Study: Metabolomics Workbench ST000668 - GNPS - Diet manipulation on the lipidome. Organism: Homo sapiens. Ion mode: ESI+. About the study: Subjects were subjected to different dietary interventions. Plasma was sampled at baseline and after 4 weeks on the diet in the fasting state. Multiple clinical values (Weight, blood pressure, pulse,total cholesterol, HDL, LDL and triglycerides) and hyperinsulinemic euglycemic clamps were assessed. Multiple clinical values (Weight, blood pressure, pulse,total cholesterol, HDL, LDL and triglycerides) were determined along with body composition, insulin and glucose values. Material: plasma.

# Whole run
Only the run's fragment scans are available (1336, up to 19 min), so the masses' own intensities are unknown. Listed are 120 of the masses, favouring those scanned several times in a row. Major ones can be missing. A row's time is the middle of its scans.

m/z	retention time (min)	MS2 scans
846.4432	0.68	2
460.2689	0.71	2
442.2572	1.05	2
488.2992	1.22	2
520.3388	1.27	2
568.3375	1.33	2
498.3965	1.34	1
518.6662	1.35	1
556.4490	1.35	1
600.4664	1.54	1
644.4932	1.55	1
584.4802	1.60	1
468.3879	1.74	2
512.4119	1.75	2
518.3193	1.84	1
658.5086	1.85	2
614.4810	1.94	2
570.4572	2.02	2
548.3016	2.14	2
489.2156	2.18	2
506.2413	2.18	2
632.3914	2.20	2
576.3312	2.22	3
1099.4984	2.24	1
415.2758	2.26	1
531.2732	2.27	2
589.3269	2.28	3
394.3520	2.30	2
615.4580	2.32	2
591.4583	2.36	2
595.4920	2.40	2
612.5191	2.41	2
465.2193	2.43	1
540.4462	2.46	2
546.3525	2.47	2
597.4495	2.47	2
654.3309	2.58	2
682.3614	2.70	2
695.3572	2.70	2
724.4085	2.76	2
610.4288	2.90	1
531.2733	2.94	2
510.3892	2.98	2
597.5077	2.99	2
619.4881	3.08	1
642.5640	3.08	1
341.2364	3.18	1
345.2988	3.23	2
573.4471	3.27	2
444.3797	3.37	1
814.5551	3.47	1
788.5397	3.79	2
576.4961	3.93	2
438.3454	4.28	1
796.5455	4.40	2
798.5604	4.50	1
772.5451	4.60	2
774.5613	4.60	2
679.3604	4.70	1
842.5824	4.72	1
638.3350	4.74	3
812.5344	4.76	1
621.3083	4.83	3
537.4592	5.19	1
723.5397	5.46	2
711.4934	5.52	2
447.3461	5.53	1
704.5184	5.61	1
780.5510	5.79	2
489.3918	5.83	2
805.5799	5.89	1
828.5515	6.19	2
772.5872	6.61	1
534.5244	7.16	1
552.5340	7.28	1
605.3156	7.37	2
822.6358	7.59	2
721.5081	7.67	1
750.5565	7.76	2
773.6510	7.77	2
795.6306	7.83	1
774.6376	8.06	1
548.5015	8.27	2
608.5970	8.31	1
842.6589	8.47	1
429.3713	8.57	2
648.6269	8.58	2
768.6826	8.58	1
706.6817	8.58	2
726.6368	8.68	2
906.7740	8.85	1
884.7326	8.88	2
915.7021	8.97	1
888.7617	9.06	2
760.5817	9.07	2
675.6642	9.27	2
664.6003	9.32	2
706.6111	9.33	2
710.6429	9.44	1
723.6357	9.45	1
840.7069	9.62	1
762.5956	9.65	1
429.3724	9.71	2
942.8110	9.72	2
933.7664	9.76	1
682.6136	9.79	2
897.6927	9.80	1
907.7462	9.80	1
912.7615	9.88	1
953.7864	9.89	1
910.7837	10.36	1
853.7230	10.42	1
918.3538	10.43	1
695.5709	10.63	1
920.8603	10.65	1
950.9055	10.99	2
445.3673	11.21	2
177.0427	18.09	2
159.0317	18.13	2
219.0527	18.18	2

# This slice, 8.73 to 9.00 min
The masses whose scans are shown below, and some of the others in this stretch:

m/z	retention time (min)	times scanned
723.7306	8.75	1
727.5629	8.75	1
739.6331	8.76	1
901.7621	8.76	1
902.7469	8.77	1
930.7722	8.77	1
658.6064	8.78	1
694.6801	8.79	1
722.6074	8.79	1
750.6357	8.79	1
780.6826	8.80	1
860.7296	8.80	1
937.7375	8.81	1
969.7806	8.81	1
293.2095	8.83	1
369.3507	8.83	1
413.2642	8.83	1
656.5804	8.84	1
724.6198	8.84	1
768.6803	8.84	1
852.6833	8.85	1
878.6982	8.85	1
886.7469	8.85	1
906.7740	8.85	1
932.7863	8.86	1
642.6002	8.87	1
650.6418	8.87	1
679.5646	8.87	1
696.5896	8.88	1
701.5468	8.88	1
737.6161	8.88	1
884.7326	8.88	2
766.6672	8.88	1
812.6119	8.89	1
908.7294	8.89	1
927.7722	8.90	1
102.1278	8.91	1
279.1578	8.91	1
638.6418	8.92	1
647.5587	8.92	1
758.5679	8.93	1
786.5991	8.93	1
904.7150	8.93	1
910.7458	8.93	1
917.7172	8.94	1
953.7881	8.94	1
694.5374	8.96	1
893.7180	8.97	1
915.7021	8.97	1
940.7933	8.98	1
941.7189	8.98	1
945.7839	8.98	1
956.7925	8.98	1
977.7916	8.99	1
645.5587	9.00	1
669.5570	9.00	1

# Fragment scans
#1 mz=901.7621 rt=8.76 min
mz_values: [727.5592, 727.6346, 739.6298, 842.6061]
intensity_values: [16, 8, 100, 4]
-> Tentative composition C55H101N2O7+. Another ion of the same compound would help confirm this. (p = 0.77).
Peak formulas, by exact mass: 727.6346: C46H83N2O4+

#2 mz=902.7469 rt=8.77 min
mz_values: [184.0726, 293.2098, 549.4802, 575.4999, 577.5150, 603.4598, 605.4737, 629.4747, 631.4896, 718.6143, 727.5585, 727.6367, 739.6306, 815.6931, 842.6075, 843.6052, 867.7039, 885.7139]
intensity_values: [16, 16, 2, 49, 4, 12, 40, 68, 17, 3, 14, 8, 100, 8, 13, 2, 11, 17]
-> The ion is C55H100NO8+. (p = 0.99). Likely class: Glycerolipids.
Peak formulas, by exact mass: 293.2098: C18H29O3+; 575.4999: C37H67O4+; 577.5150: C37H69O4+; 603.4598: C37H63O6+; 605.4737: C37H65O6+; 629.4747: C39H65O6+; 631.4896: C39H67O6+; 867.7039: C55H95O7+ loss of H2O + NH3; 885.7139: C55H97O8+ loss of NH3

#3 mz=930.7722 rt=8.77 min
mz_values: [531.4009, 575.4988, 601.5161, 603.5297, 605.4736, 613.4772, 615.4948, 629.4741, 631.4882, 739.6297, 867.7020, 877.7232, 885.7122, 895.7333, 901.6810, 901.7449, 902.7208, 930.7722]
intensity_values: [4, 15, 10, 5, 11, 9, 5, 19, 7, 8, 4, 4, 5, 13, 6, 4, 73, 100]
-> Tentative composition C57H104NO8+. (p = 0.86). Likely class: Glycerolipids. This scan alone may not settle the call.
Peak formulas, by exact mass: 531.4009: C33H55O5+; 575.4988: C37H67O4+; 601.5161: C39H69O4+; 605.4736: C37H65O6+; 615.4948: C39H67O5+; 629.4741: C39H65O6+; 631.4882: C39H67O6+; 867.7020: C55H95O7+; 877.7232: C57H97O6+ loss of 2 H2O + NH3; 885.7122: C55H97O8+ loss of C2H7N; 895.7333: C57H99O7+ loss of H2O + NH3; 901.7449: C56H101O8+ loss of CH3N; 930.7722: C57H104NO8+ precursor

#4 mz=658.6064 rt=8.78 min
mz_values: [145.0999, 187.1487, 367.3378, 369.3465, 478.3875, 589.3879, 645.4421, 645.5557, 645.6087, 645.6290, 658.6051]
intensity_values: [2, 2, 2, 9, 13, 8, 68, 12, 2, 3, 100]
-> Tentative composition C41H81NNaO3+. This scan alone may not settle the call.

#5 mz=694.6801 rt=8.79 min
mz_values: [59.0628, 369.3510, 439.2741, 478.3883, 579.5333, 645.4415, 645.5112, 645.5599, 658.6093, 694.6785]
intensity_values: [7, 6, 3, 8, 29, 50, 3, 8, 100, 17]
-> Likely inorganic or metal-containing ion. (p = 0.80)

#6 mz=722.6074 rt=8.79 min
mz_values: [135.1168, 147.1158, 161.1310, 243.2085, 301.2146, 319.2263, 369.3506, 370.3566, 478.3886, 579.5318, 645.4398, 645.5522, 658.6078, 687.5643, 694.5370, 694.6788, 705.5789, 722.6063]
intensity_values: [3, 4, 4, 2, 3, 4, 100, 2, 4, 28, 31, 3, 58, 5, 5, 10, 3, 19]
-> Likely formula C47H76O4 ([M+NH4]+, ion C47H80NO4+). (p = 0.92). Likely class: Steroids and steroid derivatives.
Peak formulas, by exact mass: 147.1158: C11H15+; 369.3506: C27H45+; 478.3886: C29H52NO4+; 579.5318: C37H71O4+; 722.6063: C47H80NO4+ precursor

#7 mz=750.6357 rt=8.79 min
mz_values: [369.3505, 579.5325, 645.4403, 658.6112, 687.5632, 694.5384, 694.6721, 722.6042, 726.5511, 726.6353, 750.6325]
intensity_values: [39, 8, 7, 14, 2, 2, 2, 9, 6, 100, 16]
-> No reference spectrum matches. Tentative formulas, best first: C44H84N3O6+, score 0.13; C49H84NO4+, score 0.11.

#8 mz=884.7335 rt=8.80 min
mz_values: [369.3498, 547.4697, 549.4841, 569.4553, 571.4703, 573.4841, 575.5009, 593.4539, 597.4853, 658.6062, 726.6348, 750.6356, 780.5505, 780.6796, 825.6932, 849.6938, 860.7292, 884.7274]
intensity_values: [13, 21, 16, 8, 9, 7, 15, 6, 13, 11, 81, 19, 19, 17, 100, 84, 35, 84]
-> Tentative composition C55H98NO7+. This scan alone may not settle the call. (p = 0.67).
Peak formulas, by exact mass: 369.3498: C27H45+; 547.4697: C35H63O4+; 549.4841: C35H65O4+; 569.4553: C37H61O4+; 571.4703: C37H63O4+; 573.4841: C37H65O4+; 575.5009: C37H67O4+; 597.4853: C39H65O4+; 825.6932: C53H93O6+ loss of C2H5NO; 849.6938: C55H93O6+ loss of H2O + NH3; 884.7274: C55H98NO7+ precursor

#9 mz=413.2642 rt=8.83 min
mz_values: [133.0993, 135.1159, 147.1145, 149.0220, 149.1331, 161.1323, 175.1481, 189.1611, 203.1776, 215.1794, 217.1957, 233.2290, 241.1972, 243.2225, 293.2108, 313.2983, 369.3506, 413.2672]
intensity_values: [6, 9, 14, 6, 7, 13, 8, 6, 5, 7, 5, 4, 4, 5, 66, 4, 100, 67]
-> Likely formula C24H38O4 ([M+Na]+, ion C24H38NaO4+).

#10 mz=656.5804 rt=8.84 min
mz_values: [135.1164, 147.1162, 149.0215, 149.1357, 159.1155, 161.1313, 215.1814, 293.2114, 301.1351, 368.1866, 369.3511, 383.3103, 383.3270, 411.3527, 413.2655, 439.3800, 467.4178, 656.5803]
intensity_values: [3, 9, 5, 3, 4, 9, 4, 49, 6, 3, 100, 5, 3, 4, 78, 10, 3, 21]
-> Tentative composition C39H78NO6+. Some main peaks are unassigned, so the spectrum may be mixed.

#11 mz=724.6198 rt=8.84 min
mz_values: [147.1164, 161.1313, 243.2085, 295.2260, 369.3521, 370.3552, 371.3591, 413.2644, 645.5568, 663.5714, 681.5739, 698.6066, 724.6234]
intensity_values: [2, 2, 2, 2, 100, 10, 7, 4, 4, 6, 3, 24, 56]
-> Tentative composition C47H82NO4+. This scan alone may not settle the call. (p = 0.69).
Peak formulas, by exact mass: 369.3521: C27H45+; 663.5714: C45H75O3+ loss of C2H7NO; 698.6066: C45H80NO4+ loss of C2H2; 724.6234: C47H82NO4+ precursor

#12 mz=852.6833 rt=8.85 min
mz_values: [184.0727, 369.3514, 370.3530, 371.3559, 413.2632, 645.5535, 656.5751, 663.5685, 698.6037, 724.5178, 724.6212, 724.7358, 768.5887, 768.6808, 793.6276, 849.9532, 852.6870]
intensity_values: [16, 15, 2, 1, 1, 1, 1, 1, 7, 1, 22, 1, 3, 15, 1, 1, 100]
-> [M+H]+ of PC O-42:4, C50H94NO7P (rule-based lipid annotation).
Peak formulas, by exact mass: 184.0727: C5H15NO4P+; 369.3514: C27H45+; 663.5685: C38H80O6P+; 768.5887: C44H83NO7P+ loss of C6H12; 852.6870: C50H95NO7P+ precursor

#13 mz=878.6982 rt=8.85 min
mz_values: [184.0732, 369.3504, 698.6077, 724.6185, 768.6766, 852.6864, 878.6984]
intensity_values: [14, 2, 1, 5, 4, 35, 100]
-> Likely the lipid PC O-44:5 (C52H96NO7P, [M+H]+). (p = 0.82).
Peak formulas, by exact mass: 184.0732: C5H15NO4P+; 369.3504: C27H45+; 852.6864: C50H95NO7P+ loss of C2H2; 878.6984: C52H97NO7P+ precursor

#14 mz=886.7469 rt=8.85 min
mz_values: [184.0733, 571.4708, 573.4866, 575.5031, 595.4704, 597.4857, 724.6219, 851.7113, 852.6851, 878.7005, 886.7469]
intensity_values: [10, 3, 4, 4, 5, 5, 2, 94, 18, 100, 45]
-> The ion is C55H100NO7+. This scan alone may not settle the call.

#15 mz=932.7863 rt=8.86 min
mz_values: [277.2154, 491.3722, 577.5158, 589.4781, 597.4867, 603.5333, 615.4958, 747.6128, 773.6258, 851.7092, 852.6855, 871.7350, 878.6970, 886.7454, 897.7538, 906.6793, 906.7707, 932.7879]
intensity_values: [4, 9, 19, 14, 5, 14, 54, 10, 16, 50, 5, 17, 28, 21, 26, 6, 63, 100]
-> Tentative composition C57H106NO8+. This scan alone may not settle the call. (p = 0.54).
Peak formulas, by exact mass: 277.2154: C18H29O2+; 491.3722: C30H51O5+; 577.5158: C37H69O4+; 589.4781: C37H65O5+; 603.5333: C39H71O4+; 615.4958: C39H67O5+; 747.6128: C46H83O7+; 773.6258: C48H85O7+; 851.7092: C55H95O6+; 871.7350: C55H99O7+ loss of C2H7NO; 886.7454: C55H100NO7+ loss of C2H6O; 897.7538: C57H101O7+ loss of H2O + NH3; 906.7707: C55H104NO8+ loss of C2H2; 932.7879: C57H106NO8+ precursor

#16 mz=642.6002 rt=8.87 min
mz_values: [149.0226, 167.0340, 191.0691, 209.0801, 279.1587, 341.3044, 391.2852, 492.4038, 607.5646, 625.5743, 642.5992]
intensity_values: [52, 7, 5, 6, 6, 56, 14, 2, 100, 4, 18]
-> diacylglycerol; DG 18:0_18:0; C39H76O5; [M+NH4]+.
Peak formulas, by exact mass: 341.3044: C21H41O3+; 607.5646: C39H75O4+ loss of H2O + NH3; 625.5743: C39H77O5+ loss of NH3; 642.5992: C39H80NO5+ precursor

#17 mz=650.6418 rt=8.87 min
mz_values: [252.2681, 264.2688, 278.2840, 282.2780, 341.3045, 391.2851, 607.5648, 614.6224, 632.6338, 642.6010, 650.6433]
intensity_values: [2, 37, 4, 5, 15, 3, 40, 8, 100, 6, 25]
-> ceramide; Cer 18:1;O2/24:0; C42H83NO3; [M+H]+.
Peak formulas, by exact mass: 264.2688: C18H34N+; 282.2780: C18H36NO+; 341.3045: C21H41O3+; 614.6224: C42H80NO+ loss of 2 H2O; 632.6338: C42H82NO2+ loss of H2O; 650.6433: C42H84NO3+ precursor

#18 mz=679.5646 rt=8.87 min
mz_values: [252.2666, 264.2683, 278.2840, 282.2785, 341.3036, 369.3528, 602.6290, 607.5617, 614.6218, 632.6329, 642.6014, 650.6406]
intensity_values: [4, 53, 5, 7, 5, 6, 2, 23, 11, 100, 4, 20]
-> Tentative composition C45H75O4+. This scan alone may not settle the call. Some main peaks are unassigned, so the spectrum may be mixed.

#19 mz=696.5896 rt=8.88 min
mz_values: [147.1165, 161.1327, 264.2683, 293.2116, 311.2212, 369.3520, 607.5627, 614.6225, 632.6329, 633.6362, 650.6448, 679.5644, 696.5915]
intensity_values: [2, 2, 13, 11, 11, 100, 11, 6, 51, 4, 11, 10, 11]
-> Tentative composition C45H78NO4+. This scan alone may not settle the call. (p = 0.78).
Peak formulas, by exact mass: 264.2683: C18H34N+; 293.2116: C18H29O3+; 311.2212: C18H31O4+; 369.3520: C27H45+; 607.5627: C39H75O4+ loss of C6H3N; 679.5644: C45H75O4+ loss of NH3; 696.5915: C45H78NO4+ precursor

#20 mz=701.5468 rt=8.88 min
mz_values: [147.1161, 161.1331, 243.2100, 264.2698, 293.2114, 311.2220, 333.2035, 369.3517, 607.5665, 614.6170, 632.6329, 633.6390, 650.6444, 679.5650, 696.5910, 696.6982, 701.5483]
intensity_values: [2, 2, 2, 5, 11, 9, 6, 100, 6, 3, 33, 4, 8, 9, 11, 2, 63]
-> Tentative composition C45H74NaO4+. Another ion of the same compound would help confirm this. (p = 0.78).
Peak formulas, by exact mass: 293.2114: C18H29O3+; 311.2220: C18H31O4+; 369.3517: C27H45+; 701.5483: C45H74NaO4+ precursor

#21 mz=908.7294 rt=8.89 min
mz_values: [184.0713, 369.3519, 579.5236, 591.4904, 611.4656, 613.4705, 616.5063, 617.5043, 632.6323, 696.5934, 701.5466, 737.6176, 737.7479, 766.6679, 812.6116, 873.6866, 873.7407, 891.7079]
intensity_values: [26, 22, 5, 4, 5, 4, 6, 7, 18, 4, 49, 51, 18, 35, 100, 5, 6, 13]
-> Tentative composition C55H99NNaO7+. Another ion of the same compound would help confirm this.

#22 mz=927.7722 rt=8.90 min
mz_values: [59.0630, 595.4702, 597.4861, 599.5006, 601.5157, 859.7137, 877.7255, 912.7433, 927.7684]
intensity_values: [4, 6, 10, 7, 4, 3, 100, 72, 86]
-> Tentative composition C57H103N2O7+. Another ion of the same compound would help confirm this.

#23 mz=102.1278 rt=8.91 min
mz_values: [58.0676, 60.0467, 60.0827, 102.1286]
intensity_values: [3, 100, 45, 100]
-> Tentative composition C6H16N+. Some main peaks are unassigned, so the spectrum may be mixed.

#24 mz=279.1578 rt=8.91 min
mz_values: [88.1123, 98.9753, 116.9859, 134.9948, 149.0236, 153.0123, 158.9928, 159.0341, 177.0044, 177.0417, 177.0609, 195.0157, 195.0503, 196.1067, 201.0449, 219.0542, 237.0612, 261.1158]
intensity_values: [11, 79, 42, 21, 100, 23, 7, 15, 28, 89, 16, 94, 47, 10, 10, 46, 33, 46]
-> Likely formula C16H22O4 ([M+H]+, ion C16H23O4+). Some main peaks are unassigned, so the spectrum may be mixed.

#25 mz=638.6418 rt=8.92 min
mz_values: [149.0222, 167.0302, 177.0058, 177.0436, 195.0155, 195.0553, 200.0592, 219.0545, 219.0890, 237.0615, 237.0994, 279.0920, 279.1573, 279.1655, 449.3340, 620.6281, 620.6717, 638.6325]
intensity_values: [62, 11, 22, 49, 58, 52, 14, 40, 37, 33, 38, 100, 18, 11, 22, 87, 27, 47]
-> The ion is C41H84NO3+. This scan alone may not settle the call. Some main peaks are unassigned, so the spectrum may be mixed.

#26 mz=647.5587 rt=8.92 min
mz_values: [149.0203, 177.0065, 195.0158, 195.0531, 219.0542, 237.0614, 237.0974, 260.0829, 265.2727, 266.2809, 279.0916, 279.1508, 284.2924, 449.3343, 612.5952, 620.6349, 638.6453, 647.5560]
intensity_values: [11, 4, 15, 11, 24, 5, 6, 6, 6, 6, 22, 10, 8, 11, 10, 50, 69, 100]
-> Comes out with scan 16, and together they fit one molecule, C39H76O5, as [M+NH4]+ there and [M+Na]+ here. That would make the ion C39H76NaO5+.

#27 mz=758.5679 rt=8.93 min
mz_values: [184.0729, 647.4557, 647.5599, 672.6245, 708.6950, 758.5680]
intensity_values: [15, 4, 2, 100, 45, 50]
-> Tentative composition C42H81NO8P+. Some main peaks are unassigned, so the spectrum may be mixed.

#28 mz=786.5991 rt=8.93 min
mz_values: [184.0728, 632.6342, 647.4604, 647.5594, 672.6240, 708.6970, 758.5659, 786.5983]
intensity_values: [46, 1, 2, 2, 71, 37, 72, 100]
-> Level 3: PC 36:2 | C44H84NO8P | [M+H]+. Only the total of carbons and double bonds is known.
Peak formulas, by exact mass: 184.0728: C5H15NO4P+; 758.5659: C42H81NO8P+ loss of C2H4; 786.5983: C44H85NO8P+ precursor

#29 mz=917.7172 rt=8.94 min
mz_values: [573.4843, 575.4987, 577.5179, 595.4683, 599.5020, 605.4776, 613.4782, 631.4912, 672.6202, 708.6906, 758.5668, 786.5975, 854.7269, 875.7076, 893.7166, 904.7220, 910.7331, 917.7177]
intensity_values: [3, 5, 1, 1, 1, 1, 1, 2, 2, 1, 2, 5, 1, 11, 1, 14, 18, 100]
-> Tentative composition C57H98NaO7+. Another ion of the same compound would help confirm this.

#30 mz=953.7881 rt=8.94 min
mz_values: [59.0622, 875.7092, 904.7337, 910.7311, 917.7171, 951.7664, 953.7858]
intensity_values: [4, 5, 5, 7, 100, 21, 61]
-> Tentative composition C59H105N2O7+. Another ion of the same compound would help confirm this. Some main peaks are unassigned, so the spectrum may be mixed.

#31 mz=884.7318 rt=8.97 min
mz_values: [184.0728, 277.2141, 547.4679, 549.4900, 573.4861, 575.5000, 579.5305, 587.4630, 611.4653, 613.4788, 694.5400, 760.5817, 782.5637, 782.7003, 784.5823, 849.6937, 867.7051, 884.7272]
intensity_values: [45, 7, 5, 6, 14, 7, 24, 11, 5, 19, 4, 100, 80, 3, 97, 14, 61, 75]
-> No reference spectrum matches. Formula: undetermined. Mass differences fit NH3 to 867.7051, H2O + NH3 to 849.6937.

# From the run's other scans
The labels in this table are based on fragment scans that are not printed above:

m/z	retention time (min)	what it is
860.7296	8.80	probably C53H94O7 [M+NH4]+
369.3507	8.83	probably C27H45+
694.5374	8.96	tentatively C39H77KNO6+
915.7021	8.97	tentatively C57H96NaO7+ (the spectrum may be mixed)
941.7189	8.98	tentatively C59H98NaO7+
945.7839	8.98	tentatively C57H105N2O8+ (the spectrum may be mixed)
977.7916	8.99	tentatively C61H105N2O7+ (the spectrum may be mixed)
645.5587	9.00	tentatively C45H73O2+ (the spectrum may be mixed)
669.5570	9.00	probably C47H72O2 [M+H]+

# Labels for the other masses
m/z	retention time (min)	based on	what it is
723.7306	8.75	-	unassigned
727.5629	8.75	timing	probably [M+Na]+ of the molecule that gives 722.6074 (C47H76O4)
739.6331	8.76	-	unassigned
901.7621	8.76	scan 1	tentatively C55H101N2O7+
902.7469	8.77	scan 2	C55H100NO8+
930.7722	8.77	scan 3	tentatively C57H104NO8+
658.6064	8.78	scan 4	tentatively C41H81NNaO3+
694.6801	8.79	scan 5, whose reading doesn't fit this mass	unassigned
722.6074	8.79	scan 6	probably C47H76O4 [M+NH4]+
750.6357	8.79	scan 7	unassigned
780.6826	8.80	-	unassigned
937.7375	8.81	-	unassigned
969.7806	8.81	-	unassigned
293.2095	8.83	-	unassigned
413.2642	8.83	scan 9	probably C24H38O4 [M+Na]+
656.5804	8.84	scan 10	tentatively C39H78NO6+ (the spectrum may be mixed)
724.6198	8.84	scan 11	tentatively C47H82NO4+
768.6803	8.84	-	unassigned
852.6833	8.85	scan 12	PC O-42:4, C50H94NO7P [M+H]+
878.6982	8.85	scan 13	likely PC O-44:5, C52H96NO7P [M+H]+
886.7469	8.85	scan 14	probably C55H100NO7+
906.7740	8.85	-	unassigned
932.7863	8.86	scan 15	tentatively C57H106NO8+
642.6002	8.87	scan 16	DG 18:0_18:0, C39H76O5 [M+NH4]+
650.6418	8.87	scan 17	Cer 18:1;O2/24:0, C42H83NO3 [M+H]+
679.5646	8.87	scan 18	tentatively C45H75O4+ (the spectrum may be mixed)
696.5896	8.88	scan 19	tentatively C45H78NO4+
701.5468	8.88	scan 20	tentatively C45H74NaO4+
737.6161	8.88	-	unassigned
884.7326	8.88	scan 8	tentatively C55H98NO7+
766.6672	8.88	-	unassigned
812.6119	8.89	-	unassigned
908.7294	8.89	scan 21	tentatively C55H99NNaO7+
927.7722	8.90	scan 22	tentatively C57H103N2O7+
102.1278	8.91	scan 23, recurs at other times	tentatively C6H16N+ (the spectrum may be mixed) (perhaps background, or a peak's tail)
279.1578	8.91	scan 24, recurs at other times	probably C16H22O4 [M+H]+ (the spectrum may be mixed) (perhaps background, or a peak's tail)
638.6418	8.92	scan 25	probably C41H84NO3+ (the spectrum may be mixed)
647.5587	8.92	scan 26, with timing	probably [M+Na]+ of the molecule that gives 642.6002 (DG 18:0_18:0)
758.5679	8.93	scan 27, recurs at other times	tentatively C42H81NO8P+ (the spectrum may be mixed) (perhaps background, or a peak's tail)
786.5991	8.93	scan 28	PC 36:2, C44H84NO8P [M+H]+
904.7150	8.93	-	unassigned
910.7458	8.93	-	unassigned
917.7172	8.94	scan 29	tentatively C57H98NaO7+
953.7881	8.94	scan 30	tentatively C59H105N2O7+ (the spectrum may be mixed)
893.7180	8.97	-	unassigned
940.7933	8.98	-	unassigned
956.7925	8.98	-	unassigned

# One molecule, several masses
- At 8.79 min, 2 masses probably come from one molecule, C47H76O4: 722.6074 [M+NH4]+ and 727.5629 [M+Na]+.
- At 8.87 min, 2 masses probably come from one molecule, DG 18:0_18:0 (C39H76O5): 642.6002 [M+NH4]+ and 647.5587 [M+Na]+.